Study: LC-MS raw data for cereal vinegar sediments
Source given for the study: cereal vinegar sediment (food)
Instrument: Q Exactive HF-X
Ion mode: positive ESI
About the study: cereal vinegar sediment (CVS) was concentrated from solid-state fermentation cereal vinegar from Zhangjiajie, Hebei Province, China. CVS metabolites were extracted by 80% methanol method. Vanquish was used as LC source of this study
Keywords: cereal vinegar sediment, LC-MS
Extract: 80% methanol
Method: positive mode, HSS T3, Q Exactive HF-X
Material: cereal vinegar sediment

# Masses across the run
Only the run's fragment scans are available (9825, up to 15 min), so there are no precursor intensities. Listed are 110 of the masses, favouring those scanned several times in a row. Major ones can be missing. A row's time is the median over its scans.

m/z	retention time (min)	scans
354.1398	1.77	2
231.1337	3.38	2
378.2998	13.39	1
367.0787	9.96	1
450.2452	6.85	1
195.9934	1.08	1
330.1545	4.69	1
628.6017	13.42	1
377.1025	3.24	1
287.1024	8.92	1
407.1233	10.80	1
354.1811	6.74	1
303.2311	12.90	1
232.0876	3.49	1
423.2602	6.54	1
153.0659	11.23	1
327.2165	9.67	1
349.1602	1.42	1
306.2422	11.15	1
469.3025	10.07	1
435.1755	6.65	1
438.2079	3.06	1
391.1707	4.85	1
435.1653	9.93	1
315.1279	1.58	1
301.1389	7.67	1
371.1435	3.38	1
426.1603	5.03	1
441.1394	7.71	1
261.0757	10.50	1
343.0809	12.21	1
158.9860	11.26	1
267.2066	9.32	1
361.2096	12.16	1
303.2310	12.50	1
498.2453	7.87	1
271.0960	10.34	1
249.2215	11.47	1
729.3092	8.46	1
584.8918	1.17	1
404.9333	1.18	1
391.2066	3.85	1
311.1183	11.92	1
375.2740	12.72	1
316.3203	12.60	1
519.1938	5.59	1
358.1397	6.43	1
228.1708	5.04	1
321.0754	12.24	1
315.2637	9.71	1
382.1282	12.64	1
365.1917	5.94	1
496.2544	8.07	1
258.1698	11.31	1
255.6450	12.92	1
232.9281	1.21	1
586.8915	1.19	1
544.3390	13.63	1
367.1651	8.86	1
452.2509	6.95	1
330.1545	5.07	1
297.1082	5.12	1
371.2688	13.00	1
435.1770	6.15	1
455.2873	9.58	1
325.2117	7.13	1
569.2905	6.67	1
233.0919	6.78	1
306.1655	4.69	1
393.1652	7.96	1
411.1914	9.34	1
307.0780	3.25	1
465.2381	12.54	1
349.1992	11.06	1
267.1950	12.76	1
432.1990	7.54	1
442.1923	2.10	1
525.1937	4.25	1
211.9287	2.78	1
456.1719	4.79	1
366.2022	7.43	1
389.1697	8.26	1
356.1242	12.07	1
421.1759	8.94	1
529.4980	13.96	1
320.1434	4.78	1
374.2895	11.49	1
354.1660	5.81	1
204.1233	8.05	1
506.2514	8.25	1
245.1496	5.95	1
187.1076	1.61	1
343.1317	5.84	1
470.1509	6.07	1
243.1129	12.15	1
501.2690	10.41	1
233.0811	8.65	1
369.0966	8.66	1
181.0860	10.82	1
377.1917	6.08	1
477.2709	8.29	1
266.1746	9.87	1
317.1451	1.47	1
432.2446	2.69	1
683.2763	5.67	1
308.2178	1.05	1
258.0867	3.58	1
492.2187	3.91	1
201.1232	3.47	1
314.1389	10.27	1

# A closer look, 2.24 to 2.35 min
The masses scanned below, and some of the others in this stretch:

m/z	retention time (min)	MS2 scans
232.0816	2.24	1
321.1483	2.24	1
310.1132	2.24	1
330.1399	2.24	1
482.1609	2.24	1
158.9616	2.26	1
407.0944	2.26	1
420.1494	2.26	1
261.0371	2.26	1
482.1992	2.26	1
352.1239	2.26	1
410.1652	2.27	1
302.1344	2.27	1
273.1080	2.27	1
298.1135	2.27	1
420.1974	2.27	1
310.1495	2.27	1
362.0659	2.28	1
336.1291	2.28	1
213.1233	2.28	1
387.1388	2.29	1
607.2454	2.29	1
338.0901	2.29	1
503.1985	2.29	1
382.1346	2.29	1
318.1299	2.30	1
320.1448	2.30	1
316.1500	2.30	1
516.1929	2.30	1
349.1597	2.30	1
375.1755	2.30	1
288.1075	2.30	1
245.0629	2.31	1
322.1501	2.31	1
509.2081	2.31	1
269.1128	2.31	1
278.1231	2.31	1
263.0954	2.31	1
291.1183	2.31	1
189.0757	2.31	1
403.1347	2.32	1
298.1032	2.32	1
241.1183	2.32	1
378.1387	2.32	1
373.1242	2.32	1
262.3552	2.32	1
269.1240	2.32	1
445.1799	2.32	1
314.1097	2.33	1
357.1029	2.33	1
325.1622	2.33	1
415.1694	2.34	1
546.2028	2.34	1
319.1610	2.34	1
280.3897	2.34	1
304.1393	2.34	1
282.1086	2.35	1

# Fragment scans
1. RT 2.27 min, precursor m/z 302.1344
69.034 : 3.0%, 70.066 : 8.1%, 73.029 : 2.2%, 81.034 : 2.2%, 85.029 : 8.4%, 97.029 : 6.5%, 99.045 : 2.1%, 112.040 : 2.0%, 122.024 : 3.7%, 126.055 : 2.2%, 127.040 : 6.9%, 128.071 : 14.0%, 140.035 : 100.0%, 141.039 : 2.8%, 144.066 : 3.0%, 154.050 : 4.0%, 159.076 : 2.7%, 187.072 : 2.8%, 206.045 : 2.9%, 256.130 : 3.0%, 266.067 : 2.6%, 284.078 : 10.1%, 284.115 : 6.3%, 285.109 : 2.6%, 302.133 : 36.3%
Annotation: Likely formula C12H19N3O6 ([M+H]+, ion C12H20N3O6+).
Fragment ions: 302.133 = C12H20N3O6+ precursor; 140.035 = C6H6NO3+; 128.071 = C6H10NO2+; 127.040 = C6H7O3+; 97.029 = C5H5O2+; 85.029 = C4H5O2+; 70.066 = C4H8N+

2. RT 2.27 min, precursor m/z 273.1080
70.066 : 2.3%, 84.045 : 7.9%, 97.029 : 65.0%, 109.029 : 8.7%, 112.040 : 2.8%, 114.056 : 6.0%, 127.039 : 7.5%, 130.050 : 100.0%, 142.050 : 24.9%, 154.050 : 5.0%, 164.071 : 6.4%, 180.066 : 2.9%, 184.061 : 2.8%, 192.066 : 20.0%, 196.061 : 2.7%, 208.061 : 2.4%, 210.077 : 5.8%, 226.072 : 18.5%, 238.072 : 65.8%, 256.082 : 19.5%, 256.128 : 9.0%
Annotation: The ion is C11H17N2O6+. Likely class: Carboxylic acids and derivatives.
Fragment ions: 238.072 = C11H12NO5+; 226.072 = C10H12NO5+; 210.077 = C10H12NO4+; 192.066 = C10H10NO3+; 164.071 = C9H10NO2+; 154.050 = C7H8NO3+; 142.050 = C6H8NO3+; 130.050 = C5H8NO3+; 127.039 = C6H7O3+; 114.056 = C5H8NO2+; 109.029 = C6H5O2+; 97.029 = C5H5O2+; 84.045 = C4H6NO+

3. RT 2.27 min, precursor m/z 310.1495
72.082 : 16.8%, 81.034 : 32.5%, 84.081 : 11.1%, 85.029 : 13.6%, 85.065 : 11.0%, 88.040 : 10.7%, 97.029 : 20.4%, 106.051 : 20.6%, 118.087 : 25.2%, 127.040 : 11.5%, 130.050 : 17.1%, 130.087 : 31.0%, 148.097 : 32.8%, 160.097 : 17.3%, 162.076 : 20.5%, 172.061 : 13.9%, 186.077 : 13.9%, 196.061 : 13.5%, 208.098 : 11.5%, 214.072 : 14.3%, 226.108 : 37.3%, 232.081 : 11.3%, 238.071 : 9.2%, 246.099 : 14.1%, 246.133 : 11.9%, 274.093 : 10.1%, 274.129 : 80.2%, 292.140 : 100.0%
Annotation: Likely formula C12H23NO8 ([M+H]+, ion C12H24NO8+). Likely class: Carboxylic acids and derivatives.
Fragment ions: 292.140 = C12H22NO7+; 274.129 = C12H20NO6+; 246.099 = C10H16NO6+; 226.108 = C11H16NO4+; 214.072 = C9H12NO5+; 208.098 = C11H14NO3+; 196.061 = C9H10NO4+; 162.076 = C6H12NO4+; 160.097 = C7H14NO3+; 148.097 = C6H14NO3+; 130.087 = C6H12NO2+; 130.050 = C5H8NO3+; 127.040 = C6H7O3+; 118.087 = C5H12NO2+; 106.051 = C3H8NO3+; 97.029 = C5H5O2+; 88.040 = C3H6NO2+; 85.065 = C5H9O+; 85.029 = C4H5O2+; 84.081 = C5H10N+; 81.034 = C5H5O+; 72.082 = C4H10N+

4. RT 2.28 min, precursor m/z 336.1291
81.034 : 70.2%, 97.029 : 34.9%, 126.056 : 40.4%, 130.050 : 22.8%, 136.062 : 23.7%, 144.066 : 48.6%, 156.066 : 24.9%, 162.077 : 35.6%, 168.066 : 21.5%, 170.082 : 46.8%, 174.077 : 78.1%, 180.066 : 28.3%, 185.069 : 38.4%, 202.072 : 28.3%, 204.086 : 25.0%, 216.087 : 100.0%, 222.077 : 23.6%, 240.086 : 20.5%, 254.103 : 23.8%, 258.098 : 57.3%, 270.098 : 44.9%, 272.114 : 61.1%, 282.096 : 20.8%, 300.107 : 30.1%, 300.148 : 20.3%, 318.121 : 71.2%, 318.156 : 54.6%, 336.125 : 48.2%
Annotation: The ion is C13H22NO9+.
Fragment ions: 318.121 = C13H20NO8+; 272.114 = C12H18NO6+; 270.098 = C12H16NO6+; 258.098 = C11H16NO6+; 254.103 = C12H16NO5+; 222.077 = C11H12NO4+; 216.087 = C9H14NO5+; 202.072 = C8H12NO5+; 185.069 = C8H11NO4+•; 180.066 = C9H10NO3+; 174.077 = C7H12NO4+; 170.082 = C8H12NO3+; 168.066 = C8H10NO3+; 162.077 = C6H12NO4+; 156.066 = C7H10NO3+; 144.066 = C6H10NO3+; 130.050 = C5H8NO3+; 126.056 = C6H8NO2+; 97.029 = C5H5O2+; 81.034 = C5H5O+

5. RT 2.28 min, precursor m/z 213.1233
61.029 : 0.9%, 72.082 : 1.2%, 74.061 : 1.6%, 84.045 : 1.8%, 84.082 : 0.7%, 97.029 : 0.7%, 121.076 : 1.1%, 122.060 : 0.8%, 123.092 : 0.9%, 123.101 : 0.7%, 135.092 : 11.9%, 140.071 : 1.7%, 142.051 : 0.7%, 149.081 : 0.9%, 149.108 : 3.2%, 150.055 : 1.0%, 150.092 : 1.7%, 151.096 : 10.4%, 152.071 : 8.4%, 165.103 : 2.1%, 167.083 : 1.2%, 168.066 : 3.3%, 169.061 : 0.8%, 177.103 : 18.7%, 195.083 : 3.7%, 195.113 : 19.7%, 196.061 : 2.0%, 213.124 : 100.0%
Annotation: Likely formula C10H16N2O3 ([M+H]+, ion C10H17N2O3+).
Fragment ions: 213.124 = C10H17N2O3+ precursor; 195.113 = C10H15N2O2+; 177.103 = C10H13N2O+; 168.066 = C8H10NO3+; 167.083 = C8H11N2O2+; 165.103 = C9H13N2O+; 152.071 = C8H10NO2+; 150.092 = C9H12NO+; 150.055 = C8H8NO2+; 149.108 = C9H13N2+; 140.071 = C7H10NO2+; 135.092 = C8H11N2+; 123.092 = C7H11N2+; 122.060 = C7H8NO+; 121.076 = C7H9N2+; 84.045 = C4H6NO+; 74.061 = C3H8NO+; 72.082 = C4H10N+; 61.029 = C2H5O2+

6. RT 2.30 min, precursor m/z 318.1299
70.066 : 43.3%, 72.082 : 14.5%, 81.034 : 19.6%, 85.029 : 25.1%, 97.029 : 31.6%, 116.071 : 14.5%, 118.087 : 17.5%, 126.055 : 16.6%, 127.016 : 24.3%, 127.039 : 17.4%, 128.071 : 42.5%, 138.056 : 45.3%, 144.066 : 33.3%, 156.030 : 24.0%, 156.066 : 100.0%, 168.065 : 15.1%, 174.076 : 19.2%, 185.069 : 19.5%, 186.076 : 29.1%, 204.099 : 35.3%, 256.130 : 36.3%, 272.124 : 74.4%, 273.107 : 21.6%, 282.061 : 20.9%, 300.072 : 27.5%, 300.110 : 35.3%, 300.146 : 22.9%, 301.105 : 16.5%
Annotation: Mass differences fit NH3 to 301.105. Low-mass fragments fit 144.066 C6H10NO3+, 138.056 C7H8NO2+, 128.071 C6H10NO2+, 127.039 C6H7O3+, 126.055 C6H8NO2+, 118.087 C5H12NO2+, 116.071 C5H10NO2+, 97.029 C5H5O2+, 85.029 C4H5O2+, 81.034 C5H5O+, 72.082 C4H10N+, 70.066 C4H8N+. Commonly read as 70.066 (proline immonium), though other structures fit. No confident formula. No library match.

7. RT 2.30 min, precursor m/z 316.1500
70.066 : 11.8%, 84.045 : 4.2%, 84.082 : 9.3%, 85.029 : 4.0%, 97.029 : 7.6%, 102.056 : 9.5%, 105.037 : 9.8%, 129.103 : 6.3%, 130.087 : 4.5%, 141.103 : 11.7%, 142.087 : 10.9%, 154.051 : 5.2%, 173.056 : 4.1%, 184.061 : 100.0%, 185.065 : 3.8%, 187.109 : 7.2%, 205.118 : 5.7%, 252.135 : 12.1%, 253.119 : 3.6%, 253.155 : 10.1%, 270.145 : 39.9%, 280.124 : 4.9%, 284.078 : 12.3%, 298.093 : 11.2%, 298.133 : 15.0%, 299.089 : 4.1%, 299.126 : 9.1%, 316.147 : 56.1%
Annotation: The ion is C13H22N3O6+.
Fragment ions: 270.145 = C12H20N3O4+; 252.135 = C12H18N3O3+; 205.118 = C8H17N2O4+; 187.109 = C8H15N2O3+; 184.061 = C8H10NO4+; 173.056 = C6H9N2O4+; 154.051 = C7H8NO3+; 142.087 = C7H12NO2+; 141.103 = C7H13N2O+; 130.087 = C6H12NO2+; 129.103 = C6H13N2O+; 102.056 = C4H8NO2+; 97.029 = C5H5O2+; 85.029 = C4H5O2+; 84.082 = C5H10N+; 84.045 = C4H6NO+; 70.066 = C4H8N+

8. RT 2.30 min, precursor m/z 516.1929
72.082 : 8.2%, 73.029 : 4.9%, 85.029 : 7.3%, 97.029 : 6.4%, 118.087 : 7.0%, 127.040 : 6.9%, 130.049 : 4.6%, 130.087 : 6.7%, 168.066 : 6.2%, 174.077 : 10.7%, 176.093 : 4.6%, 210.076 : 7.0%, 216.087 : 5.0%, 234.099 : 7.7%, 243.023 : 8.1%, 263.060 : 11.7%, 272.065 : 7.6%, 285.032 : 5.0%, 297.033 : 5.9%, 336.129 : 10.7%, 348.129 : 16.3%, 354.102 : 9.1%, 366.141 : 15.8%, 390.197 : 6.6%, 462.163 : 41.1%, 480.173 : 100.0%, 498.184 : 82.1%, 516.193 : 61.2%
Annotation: Likely formula C19H33NO15 ([M+H]+, ion C19H34NO15+). Likely class: Organooxygen compounds.
Fragment ions: 516.193 = C19H34NO15+ precursor; 498.184 = C19H32NO14+; 480.173 = C19H30NO13+; 462.163 = C19H28NO12+; 366.141 = C14H24NO10+; 234.099 = C9H16NO6+; 216.087 = C9H14NO5+; 210.076 = C10H12NO4+; 176.093 = C7H14NO4+; 174.077 = C7H12NO4+; 168.066 = C8H10NO3+; 130.087 = C6H12NO2+; 130.049 = C5H8NO3+; 127.040 = C6H7O3+; 118.087 = C5H12NO2+; 97.029 = C5H5O2+; 85.029 = C4H5O2+; 73.029 = C3H5O2+; 72.082 = C4H10N+

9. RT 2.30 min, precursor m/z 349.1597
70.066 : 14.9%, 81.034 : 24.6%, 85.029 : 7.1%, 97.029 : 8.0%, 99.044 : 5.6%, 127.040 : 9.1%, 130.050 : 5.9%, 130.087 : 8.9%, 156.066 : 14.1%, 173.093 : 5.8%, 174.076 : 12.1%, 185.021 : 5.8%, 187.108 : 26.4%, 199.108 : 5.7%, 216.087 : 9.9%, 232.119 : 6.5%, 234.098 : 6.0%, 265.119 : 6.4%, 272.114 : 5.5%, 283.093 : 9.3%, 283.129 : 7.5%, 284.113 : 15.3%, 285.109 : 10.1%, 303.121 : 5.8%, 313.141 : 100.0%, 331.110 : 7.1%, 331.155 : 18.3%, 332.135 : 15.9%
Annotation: Likely formula C14H24N2O8 ([M+H]+, ion C14H25N2O8+).
Fragment ions: 332.135 = C14H22NO8+; 313.141 = C14H21N2O6+; 303.121 = C12H19N2O7+; 285.109 = C12H17N2O6+; 284.113 = C13H18NO6+; 283.129 = C13H19N2O5+; 283.093 = C12H15N2O6+; 272.114 = C12H18NO6+; 265.119 = C13H17N2O4+; 234.098 = C9H16NO6+; 232.119 = C10H18NO5+; 216.087 = C9H14NO5+; 199.108 = C9H15N2O3+; 187.108 = C8H15N2O3+; 185.021 = C6H5N2O5+; 174.076 = C7H12NO4+; 173.093 = C7H13N2O3+; 156.066 = C7H10NO3+; 130.087 = C6H12NO2+; 130.050 = C5H8NO3+; 127.040 = C6H7O3+; 99.044 = C5H7O2+; 97.029 = C5H5O2+; 85.029 = C4H5O2+; 81.034 = C5H5O+; 70.066 = C4H8N+

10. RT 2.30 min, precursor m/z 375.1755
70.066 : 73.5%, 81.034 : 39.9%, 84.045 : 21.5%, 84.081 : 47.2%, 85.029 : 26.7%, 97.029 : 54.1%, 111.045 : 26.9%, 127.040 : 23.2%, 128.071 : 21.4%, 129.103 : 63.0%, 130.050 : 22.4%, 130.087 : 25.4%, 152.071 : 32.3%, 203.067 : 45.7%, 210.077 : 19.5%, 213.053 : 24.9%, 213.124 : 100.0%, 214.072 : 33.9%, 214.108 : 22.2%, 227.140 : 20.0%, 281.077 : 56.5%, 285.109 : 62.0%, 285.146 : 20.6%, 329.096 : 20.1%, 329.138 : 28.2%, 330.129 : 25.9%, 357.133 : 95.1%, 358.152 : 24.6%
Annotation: Mass differences fit NH3 to 358.152, C6H10O5 to 213.124. Low-mass fragments fit 152.071 C8H10NO2+, 130.087 C6H12NO2+, 130.050 C5H8NO3+, 129.103 C6H13N2O+, 128.071 C6H10NO2+, 127.040 C6H7O3+, 111.045 C6H7O2+, 97.029 C5H5O2+, 85.029 C4H5O2+, 84.081 C5H10N+, 84.045 C4H6NO+, 81.034 C5H5O+, 70.066 C4H8N+. Commonly read as 84.081 (lysine or pipecolate immonium), 84.045 (glutamate or glutamine fragment), 70.066 (proline immonium), though other structures fit. No confident formula. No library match.

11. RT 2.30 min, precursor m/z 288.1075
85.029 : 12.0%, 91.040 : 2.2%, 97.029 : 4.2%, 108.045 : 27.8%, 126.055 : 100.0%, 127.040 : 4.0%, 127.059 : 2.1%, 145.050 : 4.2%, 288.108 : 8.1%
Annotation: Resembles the [M+H]+ spectrum of 2-methyl-3-[(2S,3R,4S,5S,6R)-3,4,5-trihydroxy-6-(hydroxymethyl)oxan-2-yl]oxypyran-4-one (Cc1occc(=O)c1OC1OC(CO)C(O)C(O)C1O, m/z 289.0918); the precursor differs by +HN -O. Ion C12H18NO7+, neutral C12H17NO7. Likely change: O replaced by NH (such as acid to amide). The formula is firmer than the structure.
Fragment ions: 288.108 = C12H18NO7+ precursor; 145.050 = C6H9O4+; 127.040 = C6H7O3+; 126.055 = C6H8NO2+; 108.045 = C6H6NO+; 97.029 = C5H5O2+; 91.040 = C3H7O3+; 85.029 = C4H5O2+

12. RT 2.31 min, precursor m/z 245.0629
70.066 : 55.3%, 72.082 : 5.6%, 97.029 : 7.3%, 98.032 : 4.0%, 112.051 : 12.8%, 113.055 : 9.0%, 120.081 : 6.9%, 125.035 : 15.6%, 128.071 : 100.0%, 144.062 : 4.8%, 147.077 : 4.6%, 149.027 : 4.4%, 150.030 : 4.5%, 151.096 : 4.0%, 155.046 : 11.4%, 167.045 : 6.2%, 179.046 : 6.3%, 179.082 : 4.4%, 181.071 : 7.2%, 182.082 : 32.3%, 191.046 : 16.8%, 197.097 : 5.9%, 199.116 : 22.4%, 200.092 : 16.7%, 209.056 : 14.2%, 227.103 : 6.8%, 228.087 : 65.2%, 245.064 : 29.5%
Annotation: Low-mass fragments fit 155.046 C6H7N2O3+. No confident formula. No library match.

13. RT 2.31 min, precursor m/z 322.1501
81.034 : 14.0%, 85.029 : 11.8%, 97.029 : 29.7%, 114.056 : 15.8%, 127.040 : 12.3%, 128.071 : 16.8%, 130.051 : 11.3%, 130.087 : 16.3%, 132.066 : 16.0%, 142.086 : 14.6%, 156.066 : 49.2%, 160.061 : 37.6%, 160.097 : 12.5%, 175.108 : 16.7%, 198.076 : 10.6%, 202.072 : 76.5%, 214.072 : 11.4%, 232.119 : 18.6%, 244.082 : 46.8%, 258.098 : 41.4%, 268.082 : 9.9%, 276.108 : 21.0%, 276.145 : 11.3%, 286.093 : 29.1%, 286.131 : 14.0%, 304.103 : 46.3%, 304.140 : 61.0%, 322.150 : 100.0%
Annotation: Likely formula C13H23NO8 ([M+H]+, ion C13H24NO8+).
Fragment ions: 322.150 = C13H24NO8+ precursor; 304.140 = C13H22NO7+; 276.145 = C12H22NO6+; 276.108 = C11H18NO7+; 258.098 = C11H16NO6+; 244.082 = C10H14NO6+; 232.119 = C10H18NO5+; 202.072 = C8H12NO5+; 160.097 = C7H14NO3+; 160.061 = C6H10NO4+; 156.066 = C7H10NO3+; 142.086 = C7H12NO2+; 132.066 = C5H10NO3+; 130.087 = C6H12NO2+; 130.051 = C5H8NO3+; 128.071 = C6H10NO2+; 127.040 = C6H7O3+; 114.056 = C5H8NO2+; 97.029 = C5H5O2+; 85.029 = C4H5O2+; 81.034 = C5H5O+

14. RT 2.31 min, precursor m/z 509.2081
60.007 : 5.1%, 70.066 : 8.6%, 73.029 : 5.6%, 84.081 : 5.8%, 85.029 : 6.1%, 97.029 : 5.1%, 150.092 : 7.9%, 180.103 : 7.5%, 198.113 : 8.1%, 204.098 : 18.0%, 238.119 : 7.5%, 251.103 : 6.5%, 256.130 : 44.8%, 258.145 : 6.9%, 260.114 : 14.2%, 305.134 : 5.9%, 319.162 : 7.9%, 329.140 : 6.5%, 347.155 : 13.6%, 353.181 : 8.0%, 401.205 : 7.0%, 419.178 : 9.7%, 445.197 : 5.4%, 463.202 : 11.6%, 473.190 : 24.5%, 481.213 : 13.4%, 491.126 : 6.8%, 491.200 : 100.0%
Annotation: Mass differences fit H2O to 491.200, 2 H2O to 473.190. Low-mass fragments fit 97.029 C5H5O2+, 85.029 C4H5O2+, 84.081 C5H10N+, 73.029 C3H5O2+, 70.066 C4H8N+. No confident formula. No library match.

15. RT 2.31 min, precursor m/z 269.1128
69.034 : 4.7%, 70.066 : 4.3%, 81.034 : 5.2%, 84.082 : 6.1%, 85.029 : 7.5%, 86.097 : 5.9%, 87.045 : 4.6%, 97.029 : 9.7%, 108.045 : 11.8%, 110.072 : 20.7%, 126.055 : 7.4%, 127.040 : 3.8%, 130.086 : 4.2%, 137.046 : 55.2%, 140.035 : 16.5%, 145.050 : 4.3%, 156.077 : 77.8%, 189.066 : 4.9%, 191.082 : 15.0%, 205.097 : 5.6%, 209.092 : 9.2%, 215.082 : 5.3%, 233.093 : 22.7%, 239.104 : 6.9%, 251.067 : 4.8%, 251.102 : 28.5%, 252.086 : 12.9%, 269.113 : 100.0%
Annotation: Best ion formula, uncertain: C12H17N2O5+. Another ion of the same compound would help confirm this.

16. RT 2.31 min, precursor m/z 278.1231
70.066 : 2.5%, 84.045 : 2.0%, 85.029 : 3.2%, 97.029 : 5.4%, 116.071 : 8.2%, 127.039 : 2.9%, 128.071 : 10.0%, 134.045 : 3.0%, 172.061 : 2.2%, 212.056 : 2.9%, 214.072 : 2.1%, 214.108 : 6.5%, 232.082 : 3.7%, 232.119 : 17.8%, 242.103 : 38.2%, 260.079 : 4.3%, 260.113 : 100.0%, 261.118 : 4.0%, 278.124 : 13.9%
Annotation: Likely formula C11H19NO7 ([M+H]+, ion C11H20NO7+). Likely class: Carboxylic acids and derivatives.
Fragment ions: 278.124 = C11H20NO7+ precursor; 260.113 = C11H18NO6+; 242.103 = C11H16NO5+; 232.119 = C10H18NO5+; 214.108 = C10H16NO4+; 128.071 = C6H10NO2+; 116.071 = C5H10NO2+; 97.029 = C5H5O2+
Structure candidates for C11H19NO7 [M+H]+, most likely first: N-(1-Deoxy-1-fructosyl)proline, O=C(O)C1CCCN1CC1(O)OC(CO)C(O)C1O 0.27; O=C(O)C1CCCN1CC1(O)OCC(O)C(O)C1O 0.16; O=C(OCC1OC(O)C(O)C(O)C1O)C1CCCN1 0.04; O=CC(O)C(O)C(O)C(O)CN1CCCC1C(=O)O (in silico) 0.04; none of these 0.49

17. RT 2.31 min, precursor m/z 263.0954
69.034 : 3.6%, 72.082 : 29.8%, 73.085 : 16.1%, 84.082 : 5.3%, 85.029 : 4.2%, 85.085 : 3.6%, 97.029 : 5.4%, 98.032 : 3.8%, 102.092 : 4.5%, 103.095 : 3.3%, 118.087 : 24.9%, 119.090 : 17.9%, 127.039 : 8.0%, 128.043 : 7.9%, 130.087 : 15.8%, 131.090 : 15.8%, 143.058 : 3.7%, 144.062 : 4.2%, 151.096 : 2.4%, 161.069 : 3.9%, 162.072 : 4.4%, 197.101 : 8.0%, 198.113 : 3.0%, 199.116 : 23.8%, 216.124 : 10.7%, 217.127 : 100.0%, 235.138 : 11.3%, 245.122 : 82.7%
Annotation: Low-mass fragments fit 127.039 C6H7O3+, 97.029 C5H5O2+, 84.082 C5H10N+, 72.082 C4H10N+. No confident formula. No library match.

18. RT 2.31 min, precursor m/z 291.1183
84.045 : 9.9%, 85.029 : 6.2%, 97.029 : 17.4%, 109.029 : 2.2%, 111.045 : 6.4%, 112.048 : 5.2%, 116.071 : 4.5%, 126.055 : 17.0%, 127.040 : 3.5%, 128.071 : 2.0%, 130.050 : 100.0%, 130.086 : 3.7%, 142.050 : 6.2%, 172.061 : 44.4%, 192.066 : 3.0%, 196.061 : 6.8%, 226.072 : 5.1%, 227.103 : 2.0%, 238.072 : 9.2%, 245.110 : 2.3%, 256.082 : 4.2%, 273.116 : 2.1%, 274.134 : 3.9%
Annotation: The ion is C11H19N2O7+. Another ion of the same compound would help confirm this.
Fragment ions: 256.082 = C11H14NO6+; 238.072 = C11H12NO5+; 226.072 = C10H12NO5+; 196.061 = C9H10NO4+; 172.061 = C7H10NO4+; 142.050 = C6H8NO3+; 130.050 = C5H8NO3+; 126.055 = C6H8NO2+; 116.071 = C5H10NO2+; 111.045 = C6H7O2+; 97.029 = C5H5O2+; 85.029 = C4H5O2+; 84.045 = C4H6NO+

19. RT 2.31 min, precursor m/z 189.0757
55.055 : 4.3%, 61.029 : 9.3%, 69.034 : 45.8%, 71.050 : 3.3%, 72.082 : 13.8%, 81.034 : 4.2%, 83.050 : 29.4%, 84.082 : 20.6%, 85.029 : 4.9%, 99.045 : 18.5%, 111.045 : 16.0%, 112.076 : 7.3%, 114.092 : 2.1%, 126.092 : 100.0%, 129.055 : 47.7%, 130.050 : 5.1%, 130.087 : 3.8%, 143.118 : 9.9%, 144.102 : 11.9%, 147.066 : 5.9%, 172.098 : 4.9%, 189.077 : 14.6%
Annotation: Mass differences fit C2H4O2 to 129.055. Low-mass fragments fit 130.050 C5H8NO3+, 129.055 C6H9O3+, 126.092 C7H12NO+, 112.076 C6H10NO+, 111.045 C6H7O2+, 99.045 C5H7O2+, 84.082 C5H10N+, 83.050 C5H7O+, 69.034 C4H5O+, 61.029 C2H5O2+. Commonly read as 84.082 (lysine or pipecolate immonium), though other structures fit. No confident formula. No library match.

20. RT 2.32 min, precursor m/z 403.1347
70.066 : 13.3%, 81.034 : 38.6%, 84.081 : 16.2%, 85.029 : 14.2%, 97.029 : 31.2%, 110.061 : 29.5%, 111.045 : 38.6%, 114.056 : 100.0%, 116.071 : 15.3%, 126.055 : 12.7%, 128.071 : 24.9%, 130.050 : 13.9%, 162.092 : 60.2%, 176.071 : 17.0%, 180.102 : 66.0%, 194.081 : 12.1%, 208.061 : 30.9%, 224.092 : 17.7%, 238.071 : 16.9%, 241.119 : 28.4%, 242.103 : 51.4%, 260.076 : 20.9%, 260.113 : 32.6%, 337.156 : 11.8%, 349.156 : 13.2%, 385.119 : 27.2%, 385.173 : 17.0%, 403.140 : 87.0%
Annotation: Low-mass fragments fit 130.050 C5H8NO3+, 128.071 C6H10NO2+, 116.071 C5H10NO2+, 114.056 C5H8NO2+, 111.045 C6H7O2+, 110.061 C6H8NO+, 97.029 C5H5O2+, 85.029 C4H5O2+, 84.081 C5H10N+, 81.034 C5H5O+, 70.066 C4H8N+. Commonly read as 84.081 (lysine or pipecolate immonium), though other structures fit. No confident formula. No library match.

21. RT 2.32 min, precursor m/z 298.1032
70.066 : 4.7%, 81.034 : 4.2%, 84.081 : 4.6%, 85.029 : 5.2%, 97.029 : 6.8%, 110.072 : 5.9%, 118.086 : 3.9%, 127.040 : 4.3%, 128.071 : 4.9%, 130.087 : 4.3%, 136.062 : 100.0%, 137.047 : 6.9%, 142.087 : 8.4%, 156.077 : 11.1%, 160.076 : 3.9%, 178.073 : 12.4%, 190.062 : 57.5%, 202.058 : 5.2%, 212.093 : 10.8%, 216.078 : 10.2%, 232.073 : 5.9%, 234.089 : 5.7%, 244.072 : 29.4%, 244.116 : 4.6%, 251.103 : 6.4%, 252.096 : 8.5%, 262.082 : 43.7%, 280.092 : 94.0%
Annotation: Mass differences fit 3 H2O to 244.072. Low-mass fragments fit 156.077 C6H10N3O2+, 142.087 C7H12NO2+, 137.047 C5H5N4O+, 136.062 C5H6N5+, 110.072 C5H8N3+, 97.029 C5H5O2+, 85.029 C4H5O2+. Commonly read as 136.062 (protonated adenine), though other structures fit. No confident formula. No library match.

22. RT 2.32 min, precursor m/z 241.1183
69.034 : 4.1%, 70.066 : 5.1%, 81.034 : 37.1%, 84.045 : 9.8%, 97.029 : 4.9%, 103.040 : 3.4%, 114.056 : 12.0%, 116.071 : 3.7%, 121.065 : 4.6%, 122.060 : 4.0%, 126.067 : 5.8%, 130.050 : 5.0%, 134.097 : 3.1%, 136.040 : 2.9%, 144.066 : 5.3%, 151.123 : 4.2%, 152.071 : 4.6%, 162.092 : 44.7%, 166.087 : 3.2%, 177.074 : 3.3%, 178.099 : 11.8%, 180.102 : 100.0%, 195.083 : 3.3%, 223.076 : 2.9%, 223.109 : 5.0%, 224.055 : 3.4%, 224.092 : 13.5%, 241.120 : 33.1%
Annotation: The ion is C11H17N2O4+. Likely class: Carboxylic acids and derivatives.
Fragment ions: 241.120 = C11H17N2O4+ precursor; 224.092 = C11H14NO4+; 223.109 = C11H15N2O3+; 180.102 = C10H14NO2+; 162.092 = C10H12NO+; 152.071 = C8H10NO2+; 151.123 = C9H15N2+; 144.066 = C6H10NO3+; 130.050 = C5H8NO3+; 121.065 = C8H9O+; 114.056 = C5H8NO2+; 97.029 = C5H5O2+; 84.045 = C4H6NO+; 81.034 = C5H5O+; 70.066 = C4H8N+; 69.034 = C4H5O+

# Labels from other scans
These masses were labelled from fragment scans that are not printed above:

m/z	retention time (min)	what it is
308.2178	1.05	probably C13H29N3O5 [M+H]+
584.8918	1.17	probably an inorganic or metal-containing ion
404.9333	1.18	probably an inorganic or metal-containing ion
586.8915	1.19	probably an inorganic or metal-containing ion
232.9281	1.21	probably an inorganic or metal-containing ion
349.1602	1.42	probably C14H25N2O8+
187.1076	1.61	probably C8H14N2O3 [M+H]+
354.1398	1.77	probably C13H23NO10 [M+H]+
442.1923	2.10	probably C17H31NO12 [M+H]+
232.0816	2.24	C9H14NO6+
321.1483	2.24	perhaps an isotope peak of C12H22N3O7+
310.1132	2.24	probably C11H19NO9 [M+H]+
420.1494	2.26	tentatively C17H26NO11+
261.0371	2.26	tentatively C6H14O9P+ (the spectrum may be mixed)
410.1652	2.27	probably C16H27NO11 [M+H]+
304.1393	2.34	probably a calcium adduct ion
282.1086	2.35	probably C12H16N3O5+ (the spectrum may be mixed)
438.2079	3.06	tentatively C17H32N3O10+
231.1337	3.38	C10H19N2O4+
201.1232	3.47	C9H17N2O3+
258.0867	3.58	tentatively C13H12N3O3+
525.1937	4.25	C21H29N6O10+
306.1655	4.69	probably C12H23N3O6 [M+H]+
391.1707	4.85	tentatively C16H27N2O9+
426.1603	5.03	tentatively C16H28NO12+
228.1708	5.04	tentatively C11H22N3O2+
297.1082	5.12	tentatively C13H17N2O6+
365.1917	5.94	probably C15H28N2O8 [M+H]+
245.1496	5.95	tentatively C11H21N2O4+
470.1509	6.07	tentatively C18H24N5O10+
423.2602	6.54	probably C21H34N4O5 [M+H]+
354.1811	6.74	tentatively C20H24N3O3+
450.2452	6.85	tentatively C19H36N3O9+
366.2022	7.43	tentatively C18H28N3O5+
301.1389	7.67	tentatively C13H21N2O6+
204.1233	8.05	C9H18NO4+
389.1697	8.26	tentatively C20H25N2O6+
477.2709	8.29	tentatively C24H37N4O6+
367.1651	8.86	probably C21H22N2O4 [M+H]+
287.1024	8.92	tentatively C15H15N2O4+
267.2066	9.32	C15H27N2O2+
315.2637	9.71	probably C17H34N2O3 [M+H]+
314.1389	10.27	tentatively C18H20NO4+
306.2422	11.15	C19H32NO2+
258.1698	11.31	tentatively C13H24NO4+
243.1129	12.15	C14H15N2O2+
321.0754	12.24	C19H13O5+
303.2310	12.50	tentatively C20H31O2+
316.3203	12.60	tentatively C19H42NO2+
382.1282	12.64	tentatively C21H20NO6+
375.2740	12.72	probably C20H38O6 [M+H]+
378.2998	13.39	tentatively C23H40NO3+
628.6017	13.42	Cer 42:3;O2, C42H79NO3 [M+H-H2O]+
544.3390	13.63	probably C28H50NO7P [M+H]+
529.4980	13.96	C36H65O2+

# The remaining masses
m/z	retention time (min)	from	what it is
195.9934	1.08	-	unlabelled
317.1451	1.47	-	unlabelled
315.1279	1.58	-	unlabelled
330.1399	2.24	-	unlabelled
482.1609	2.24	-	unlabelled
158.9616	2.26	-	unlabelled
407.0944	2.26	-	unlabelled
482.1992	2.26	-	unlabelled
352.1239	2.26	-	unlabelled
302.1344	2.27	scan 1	probably C12H19N3O6 [M+H]+
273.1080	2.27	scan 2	C11H17N2O6+
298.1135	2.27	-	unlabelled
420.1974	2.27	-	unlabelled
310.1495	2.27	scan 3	probably C12H23NO8 [M+H]+
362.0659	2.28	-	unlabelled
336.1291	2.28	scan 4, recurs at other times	C13H22NO9+ (perhaps background, or a peak's tail)
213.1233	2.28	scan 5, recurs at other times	probably C10H16N2O3 [M+H]+ (perhaps background, or a peak's tail)
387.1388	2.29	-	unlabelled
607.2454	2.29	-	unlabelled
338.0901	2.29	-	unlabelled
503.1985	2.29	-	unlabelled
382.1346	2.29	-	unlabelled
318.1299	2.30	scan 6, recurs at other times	unlabelled (perhaps background, or a peak's tail)
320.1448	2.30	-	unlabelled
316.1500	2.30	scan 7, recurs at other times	C13H22N3O6+ (perhaps background, or a peak's tail)
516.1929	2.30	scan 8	probably C19H33NO15 [M+H]+
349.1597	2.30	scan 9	probably C14H24N2O8 [M+H]+
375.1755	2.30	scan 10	unlabelled
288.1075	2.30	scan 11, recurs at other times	probably C12H17NO7 [M+H]+ (perhaps background, or a peak's tail)
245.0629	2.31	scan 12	unlabelled
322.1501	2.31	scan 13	probably C13H23NO8 [M+H]+
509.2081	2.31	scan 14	unlabelled
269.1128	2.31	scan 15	tentatively C12H17N2O5+
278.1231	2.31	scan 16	probably C11H19NO7 [M+H]+
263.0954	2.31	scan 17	unlabelled
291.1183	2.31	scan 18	probably C11H19N2O7+
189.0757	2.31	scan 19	unlabelled
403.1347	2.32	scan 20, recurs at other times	unlabelled (perhaps background, or a peak's tail)
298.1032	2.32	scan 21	unlabelled
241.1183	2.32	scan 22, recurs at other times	C11H17N2O4+ (perhaps background, or a peak's tail)
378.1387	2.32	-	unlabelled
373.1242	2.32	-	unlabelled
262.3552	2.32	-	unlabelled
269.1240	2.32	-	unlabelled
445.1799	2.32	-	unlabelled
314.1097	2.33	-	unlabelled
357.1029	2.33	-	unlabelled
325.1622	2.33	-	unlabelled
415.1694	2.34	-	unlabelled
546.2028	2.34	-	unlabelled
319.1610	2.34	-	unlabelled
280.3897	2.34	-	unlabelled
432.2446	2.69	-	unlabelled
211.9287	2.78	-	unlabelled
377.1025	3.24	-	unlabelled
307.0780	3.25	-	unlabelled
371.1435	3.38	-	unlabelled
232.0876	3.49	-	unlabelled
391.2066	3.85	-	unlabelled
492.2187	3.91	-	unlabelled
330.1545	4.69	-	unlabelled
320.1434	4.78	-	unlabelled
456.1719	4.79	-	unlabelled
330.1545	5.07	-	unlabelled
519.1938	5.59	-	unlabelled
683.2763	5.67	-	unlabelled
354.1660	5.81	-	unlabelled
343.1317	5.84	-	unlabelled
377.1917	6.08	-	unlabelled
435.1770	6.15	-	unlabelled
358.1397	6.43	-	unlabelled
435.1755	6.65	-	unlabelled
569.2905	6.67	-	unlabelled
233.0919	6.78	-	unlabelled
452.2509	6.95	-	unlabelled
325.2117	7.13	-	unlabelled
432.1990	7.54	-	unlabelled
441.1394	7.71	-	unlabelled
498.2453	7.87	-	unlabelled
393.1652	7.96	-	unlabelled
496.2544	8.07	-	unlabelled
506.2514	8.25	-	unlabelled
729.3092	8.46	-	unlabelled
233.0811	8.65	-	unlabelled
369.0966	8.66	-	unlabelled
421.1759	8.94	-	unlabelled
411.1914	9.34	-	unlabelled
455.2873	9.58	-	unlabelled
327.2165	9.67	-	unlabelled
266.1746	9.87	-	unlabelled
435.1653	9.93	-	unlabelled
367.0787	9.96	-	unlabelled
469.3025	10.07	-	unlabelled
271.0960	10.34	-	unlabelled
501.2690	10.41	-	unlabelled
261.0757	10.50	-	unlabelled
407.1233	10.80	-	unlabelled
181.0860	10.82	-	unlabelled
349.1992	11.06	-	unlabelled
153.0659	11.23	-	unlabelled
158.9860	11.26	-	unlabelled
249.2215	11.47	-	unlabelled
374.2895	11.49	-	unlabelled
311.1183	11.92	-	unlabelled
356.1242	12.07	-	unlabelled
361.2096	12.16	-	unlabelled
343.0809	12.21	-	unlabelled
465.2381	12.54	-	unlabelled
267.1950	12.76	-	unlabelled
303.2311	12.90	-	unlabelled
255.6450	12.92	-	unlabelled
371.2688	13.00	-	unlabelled